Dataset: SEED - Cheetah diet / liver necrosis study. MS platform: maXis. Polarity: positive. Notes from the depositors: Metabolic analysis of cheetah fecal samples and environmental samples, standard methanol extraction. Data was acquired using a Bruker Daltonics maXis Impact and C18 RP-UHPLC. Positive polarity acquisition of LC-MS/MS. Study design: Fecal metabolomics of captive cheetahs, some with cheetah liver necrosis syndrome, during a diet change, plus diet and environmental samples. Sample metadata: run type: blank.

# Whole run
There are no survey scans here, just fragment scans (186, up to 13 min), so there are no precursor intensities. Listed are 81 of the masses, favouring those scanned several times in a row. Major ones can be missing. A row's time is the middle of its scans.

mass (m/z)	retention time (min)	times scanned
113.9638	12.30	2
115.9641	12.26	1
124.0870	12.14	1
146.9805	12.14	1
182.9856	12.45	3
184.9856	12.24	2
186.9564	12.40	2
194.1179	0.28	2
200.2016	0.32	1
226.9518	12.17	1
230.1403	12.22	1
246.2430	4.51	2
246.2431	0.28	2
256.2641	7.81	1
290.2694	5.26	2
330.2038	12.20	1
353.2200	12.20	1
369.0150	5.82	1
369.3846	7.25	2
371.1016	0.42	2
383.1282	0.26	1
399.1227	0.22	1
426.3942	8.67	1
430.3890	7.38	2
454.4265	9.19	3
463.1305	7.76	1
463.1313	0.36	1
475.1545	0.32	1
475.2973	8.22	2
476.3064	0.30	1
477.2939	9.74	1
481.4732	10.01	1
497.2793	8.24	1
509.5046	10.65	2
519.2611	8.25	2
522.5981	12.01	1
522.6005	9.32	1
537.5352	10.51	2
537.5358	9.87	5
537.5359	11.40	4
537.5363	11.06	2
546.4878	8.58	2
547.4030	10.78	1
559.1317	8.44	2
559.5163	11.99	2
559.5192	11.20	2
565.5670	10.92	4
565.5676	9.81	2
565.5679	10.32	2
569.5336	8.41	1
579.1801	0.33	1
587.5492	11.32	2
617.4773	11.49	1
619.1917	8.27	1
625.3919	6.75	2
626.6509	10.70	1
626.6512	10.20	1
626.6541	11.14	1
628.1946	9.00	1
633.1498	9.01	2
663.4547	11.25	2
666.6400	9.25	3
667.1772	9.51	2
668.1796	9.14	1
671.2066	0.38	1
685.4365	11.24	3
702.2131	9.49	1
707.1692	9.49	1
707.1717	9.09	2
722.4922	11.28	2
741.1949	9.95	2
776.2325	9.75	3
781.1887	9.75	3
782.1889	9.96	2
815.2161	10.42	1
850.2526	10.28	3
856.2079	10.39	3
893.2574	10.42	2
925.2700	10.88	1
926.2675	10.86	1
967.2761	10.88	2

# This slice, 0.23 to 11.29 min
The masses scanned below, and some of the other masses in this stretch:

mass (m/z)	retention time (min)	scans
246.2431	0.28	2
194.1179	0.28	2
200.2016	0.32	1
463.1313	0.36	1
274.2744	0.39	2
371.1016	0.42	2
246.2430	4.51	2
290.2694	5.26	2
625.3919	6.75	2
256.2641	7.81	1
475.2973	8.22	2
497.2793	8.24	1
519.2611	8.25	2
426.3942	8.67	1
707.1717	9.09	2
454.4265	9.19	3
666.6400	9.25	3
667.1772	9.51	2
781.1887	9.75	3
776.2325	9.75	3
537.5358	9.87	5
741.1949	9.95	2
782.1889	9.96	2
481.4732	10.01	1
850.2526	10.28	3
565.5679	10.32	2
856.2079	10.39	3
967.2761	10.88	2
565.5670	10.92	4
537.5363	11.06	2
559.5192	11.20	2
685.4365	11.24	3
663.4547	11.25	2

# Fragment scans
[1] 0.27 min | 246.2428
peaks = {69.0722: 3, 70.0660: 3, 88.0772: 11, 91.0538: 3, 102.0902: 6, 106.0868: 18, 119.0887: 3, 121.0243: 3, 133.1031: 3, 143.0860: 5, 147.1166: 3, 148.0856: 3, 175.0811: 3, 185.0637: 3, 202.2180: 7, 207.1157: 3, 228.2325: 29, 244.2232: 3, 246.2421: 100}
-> The ion is C14H32NO2+. A better scan would help confirm this. Confidence 0.93.
Peaks: 70.0660 = C4H8N+ | 106.0868 = C4H12NO2+ | 228.2325 = C14H30NO+ loss of H2O | 246.2421 = precursor

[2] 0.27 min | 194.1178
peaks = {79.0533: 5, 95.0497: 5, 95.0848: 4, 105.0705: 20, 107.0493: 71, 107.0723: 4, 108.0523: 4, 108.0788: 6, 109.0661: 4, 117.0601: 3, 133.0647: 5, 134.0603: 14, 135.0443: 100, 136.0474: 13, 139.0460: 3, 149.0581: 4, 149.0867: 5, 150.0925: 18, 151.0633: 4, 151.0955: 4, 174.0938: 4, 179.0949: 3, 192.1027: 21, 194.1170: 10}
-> The ion is C11H16NO2+. Confidence 1.00.
Ranked candidates: (4-carboxyphenyl)methyl-trimethylazanium, C[N+](C)(C)Cc1ccc(C(=O)O)cc1 as [M]+: 14% | 2-phenyl-2-(trimethylazaniumyl)acetate, C[N+](C)(C)C(C(=O)[O-])c1ccccc1 as [M+H]+: 3% | C[N+](C)(C)CC(=O)c1ccc(O)cc1 as [M]+ (in silico): 3% | something else: 80%
Peaks: 79.0533 = C6H7+ | 95.0497 = C6H7O+ loss of C5H9NO | 105.0705 = C8H9+ loss of C3H7NO2 | 107.0493 = C7H7O+ loss of C4H9NO | 133.0647 = C9H9O+ loss of C2H7NO | 134.0603 = C8H8NO+ loss of C3H8O | 135.0443 = C8H7O2+ loss of C3H9N | 194.1170 = precursor

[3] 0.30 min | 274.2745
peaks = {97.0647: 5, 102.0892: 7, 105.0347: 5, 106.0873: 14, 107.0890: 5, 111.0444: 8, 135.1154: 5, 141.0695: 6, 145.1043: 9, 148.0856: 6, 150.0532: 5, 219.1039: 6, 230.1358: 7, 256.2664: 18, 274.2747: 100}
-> Ion formula probably C16H36NO2+.

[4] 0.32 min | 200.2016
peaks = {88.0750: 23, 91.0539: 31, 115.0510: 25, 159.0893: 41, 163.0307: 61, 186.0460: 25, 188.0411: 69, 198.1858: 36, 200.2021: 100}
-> Ion formula probably C12H26NO+. Much of the strong signal is not assigned to this ion.

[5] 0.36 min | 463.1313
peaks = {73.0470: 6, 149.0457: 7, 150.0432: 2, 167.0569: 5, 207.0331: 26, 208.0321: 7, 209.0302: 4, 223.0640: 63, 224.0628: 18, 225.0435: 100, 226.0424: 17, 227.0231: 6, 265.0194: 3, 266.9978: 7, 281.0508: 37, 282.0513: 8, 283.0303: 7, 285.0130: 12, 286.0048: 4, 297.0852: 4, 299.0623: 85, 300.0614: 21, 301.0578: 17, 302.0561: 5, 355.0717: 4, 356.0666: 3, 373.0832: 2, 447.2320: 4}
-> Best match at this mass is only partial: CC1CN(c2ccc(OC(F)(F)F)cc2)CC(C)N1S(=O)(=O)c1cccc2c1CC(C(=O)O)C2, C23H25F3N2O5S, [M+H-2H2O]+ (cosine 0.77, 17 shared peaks). No confident formula.

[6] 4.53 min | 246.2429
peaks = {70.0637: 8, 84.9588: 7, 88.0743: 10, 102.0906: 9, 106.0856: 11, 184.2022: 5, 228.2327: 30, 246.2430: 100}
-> The ion is C14H32NO2+. Confidence 1.00.
Peaks: 228.2327 = C14H30NO+ loss of H2O | 246.2430 = precursor

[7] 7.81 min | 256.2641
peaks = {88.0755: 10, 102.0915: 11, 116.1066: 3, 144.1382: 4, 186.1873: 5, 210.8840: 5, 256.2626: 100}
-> Likely formula C16H33NO ([M+H]+, ion C16H34NO+). Confidence 0.97.
Peaks: 88.0755 = C4H10NO+ | 102.0915 = C5H12NO+ | 116.1066 = C6H14NO+ | 144.1382 = C8H18NO+ | 256.2626 = precursor

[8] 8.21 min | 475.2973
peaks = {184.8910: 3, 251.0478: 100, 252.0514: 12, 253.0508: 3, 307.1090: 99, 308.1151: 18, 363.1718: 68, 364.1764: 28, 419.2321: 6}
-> Likely formula C28H43O4P ([M+H]+, ion C28H44O4P+). Confidence 0.90.
Peaks: 251.0478 = C12H12O4P+ | 307.1090 = C16H20O4P+ | 363.1718 = C20H28O4P+

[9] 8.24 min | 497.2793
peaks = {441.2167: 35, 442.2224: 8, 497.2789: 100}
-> Appears at about the same time as scan 8, and together they fit one molecule, C28H43O4P, as [M+H]+ there and [M+Na]+ here. Tentatively bis(2,4-ditert-butylphenyl) hydrogen phosphate, CC(C)(C)c1ccc(OP(=O)(O)Oc2ccc(C(C)(C)C)cc2C(C)(C)C)c(C(C)(C)C)c1 (C28H43O4P, [M+Na]+). Confidence 0.54. Likely class: Organic phosphoric acids and derivatives. Another ion of the same compound would help confirm this.
Peaks: 441.2167 = C24H35NaO4P+ loss of C4H8 | 497.2789 = precursor

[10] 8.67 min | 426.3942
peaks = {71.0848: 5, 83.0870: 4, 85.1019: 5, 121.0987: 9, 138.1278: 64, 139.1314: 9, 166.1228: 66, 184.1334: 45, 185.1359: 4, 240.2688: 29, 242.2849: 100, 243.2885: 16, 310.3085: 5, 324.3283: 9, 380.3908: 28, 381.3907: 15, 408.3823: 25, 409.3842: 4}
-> Likely formula C26H51NO3 ([M+H]+, ion C26H52NO3+). Confidence 0.99.
Ranked candidates for C26H51NO3 [M+H]+: CCCCCCCCCCCCCCCCNC(=O)CCCCCCCCC(=O)O (in silico): 18% | something else: 82%
Peaks: 71.0848 = C5H11+ | 85.1019 = C6H13+ | 138.1278 = C9H16N+ | 166.1228 = C10H16NO+ | 184.1334 = C10H18NO2+ | 240.2688 = C16H34N+ | 242.2849 = C16H36N+ | 380.3908 = C25H50NO+ loss of CH2O2 | 408.3823 = C26H50NO2+ loss of H2O

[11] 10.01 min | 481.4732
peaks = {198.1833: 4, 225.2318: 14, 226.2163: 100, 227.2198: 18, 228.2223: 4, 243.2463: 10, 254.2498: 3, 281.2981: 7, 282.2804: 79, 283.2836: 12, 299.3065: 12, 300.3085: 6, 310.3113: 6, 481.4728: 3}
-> Likely formula C30H60N2O2 ([M+H]+, ion C30H61N2O2+). Confidence 0.97.
Ranked candidates for C30H60N2O2 [M+H]+: CCCCCCCCCCCCCCCC(=O)NCCNC(=O)CCCCCCCCCCC (in silico): 18% | something else: 82%
Peaks: 225.2318 = C14H29N2+ | 226.2163 = C14H28NO+ | 282.2804 = C18H36NO+ | 299.3065 = C18H39N2O+ | 310.3113 = C20H40NO+ | 481.4728 = precursor

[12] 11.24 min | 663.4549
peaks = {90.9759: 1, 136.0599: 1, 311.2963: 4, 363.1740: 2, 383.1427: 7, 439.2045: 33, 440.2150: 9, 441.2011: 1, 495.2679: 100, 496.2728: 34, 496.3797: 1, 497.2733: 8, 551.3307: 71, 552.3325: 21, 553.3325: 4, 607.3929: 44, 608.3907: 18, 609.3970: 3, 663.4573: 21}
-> Putatively Tris(2,4-di-tert-butylphenyl)phosphate (C42H63O4P, [M+H]+): CC(C)(C)c1ccc(OP(=O)(Oc2ccc(C(C)(C)C)cc2C(C)(C)C)Oc2ccc(C(C)(C)C)cc2C(C)(C)C)c(C(C)(C)C)c1.
Peaks: 383.1427 = C22H24O4P+ | 439.2045 = C26H32O4P+ | 495.2679 = C30H40O4P+ | 551.3307 = C34H48O4P+ | 607.3929 = C38H56O4P+ loss of C4H8 | 663.4573 = precursor

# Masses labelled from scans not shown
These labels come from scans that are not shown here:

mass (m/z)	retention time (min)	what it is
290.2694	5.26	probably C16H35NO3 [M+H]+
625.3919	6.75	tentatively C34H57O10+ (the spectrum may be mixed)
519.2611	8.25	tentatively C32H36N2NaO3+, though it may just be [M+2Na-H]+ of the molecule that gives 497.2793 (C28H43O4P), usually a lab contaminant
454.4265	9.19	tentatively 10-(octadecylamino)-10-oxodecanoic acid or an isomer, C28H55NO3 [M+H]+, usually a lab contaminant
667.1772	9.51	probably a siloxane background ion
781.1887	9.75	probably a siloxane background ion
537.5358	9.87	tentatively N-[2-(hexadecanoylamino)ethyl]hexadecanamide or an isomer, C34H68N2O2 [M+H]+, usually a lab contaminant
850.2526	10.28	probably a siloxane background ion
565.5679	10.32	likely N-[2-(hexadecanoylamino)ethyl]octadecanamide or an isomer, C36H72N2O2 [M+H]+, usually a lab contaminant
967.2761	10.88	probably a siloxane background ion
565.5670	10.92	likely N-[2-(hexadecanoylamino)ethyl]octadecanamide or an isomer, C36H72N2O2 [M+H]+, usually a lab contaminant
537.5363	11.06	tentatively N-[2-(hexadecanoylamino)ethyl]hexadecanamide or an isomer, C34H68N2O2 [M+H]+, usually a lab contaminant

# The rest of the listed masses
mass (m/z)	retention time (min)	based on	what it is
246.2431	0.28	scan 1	probably C14H32NO2+
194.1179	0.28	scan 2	C11H16NO2+
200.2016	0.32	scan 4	tentatively C12H26NO+ (the spectrum may be mixed)
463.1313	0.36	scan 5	unlabelled
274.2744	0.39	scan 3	tentatively C16H36NO2+
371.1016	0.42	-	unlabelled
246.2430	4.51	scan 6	C14H32NO2+
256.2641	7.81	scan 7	probably C16H33NO [M+H]+
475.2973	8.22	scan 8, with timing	probably [M+H]+ of the molecule that gives 497.2793 (C28H43O4P), usually a lab contaminant
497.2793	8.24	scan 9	tentatively bis(2,4-ditert-butylphenyl) hydrogen phosphate, C28H43O4P [M+Na]+, usually a lab contaminant
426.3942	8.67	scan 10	probably C26H51NO3 [M+H]+
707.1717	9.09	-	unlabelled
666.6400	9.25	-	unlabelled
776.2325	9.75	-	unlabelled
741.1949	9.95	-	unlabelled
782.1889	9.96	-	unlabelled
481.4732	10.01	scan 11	probably C30H60N2O2 [M+H]+
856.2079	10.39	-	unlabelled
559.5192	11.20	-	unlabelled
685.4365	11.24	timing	probably [M+Na]+ of the molecule that gives 663.4547 (putatively Tris(2,4-di-tert-butylphenyl)phosphate), usually a lab contaminant
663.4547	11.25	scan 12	putatively Tris(2,4-di-tert-butylphenyl)phosphate, C42H63O4P [M+H]+, usually a lab contaminant

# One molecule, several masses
- At 8.24 min, 2 masses probably come from one molecule, tentatively bis(2,4-ditert-butylphenyl) hydrogen phosphate (C28H43O4P), usually a lab contaminant: 497.2793 [M+Na]+ and 475.2973 [M+H]+.
- At 11.25 min, 2 masses probably come from one molecule, putatively Tris(2,4-di-tert-butylphenyl)phosphate (C42H63O4P), usually a lab contaminant: 663.4547 [M+H]+ and 685.4365 [M+Na]+.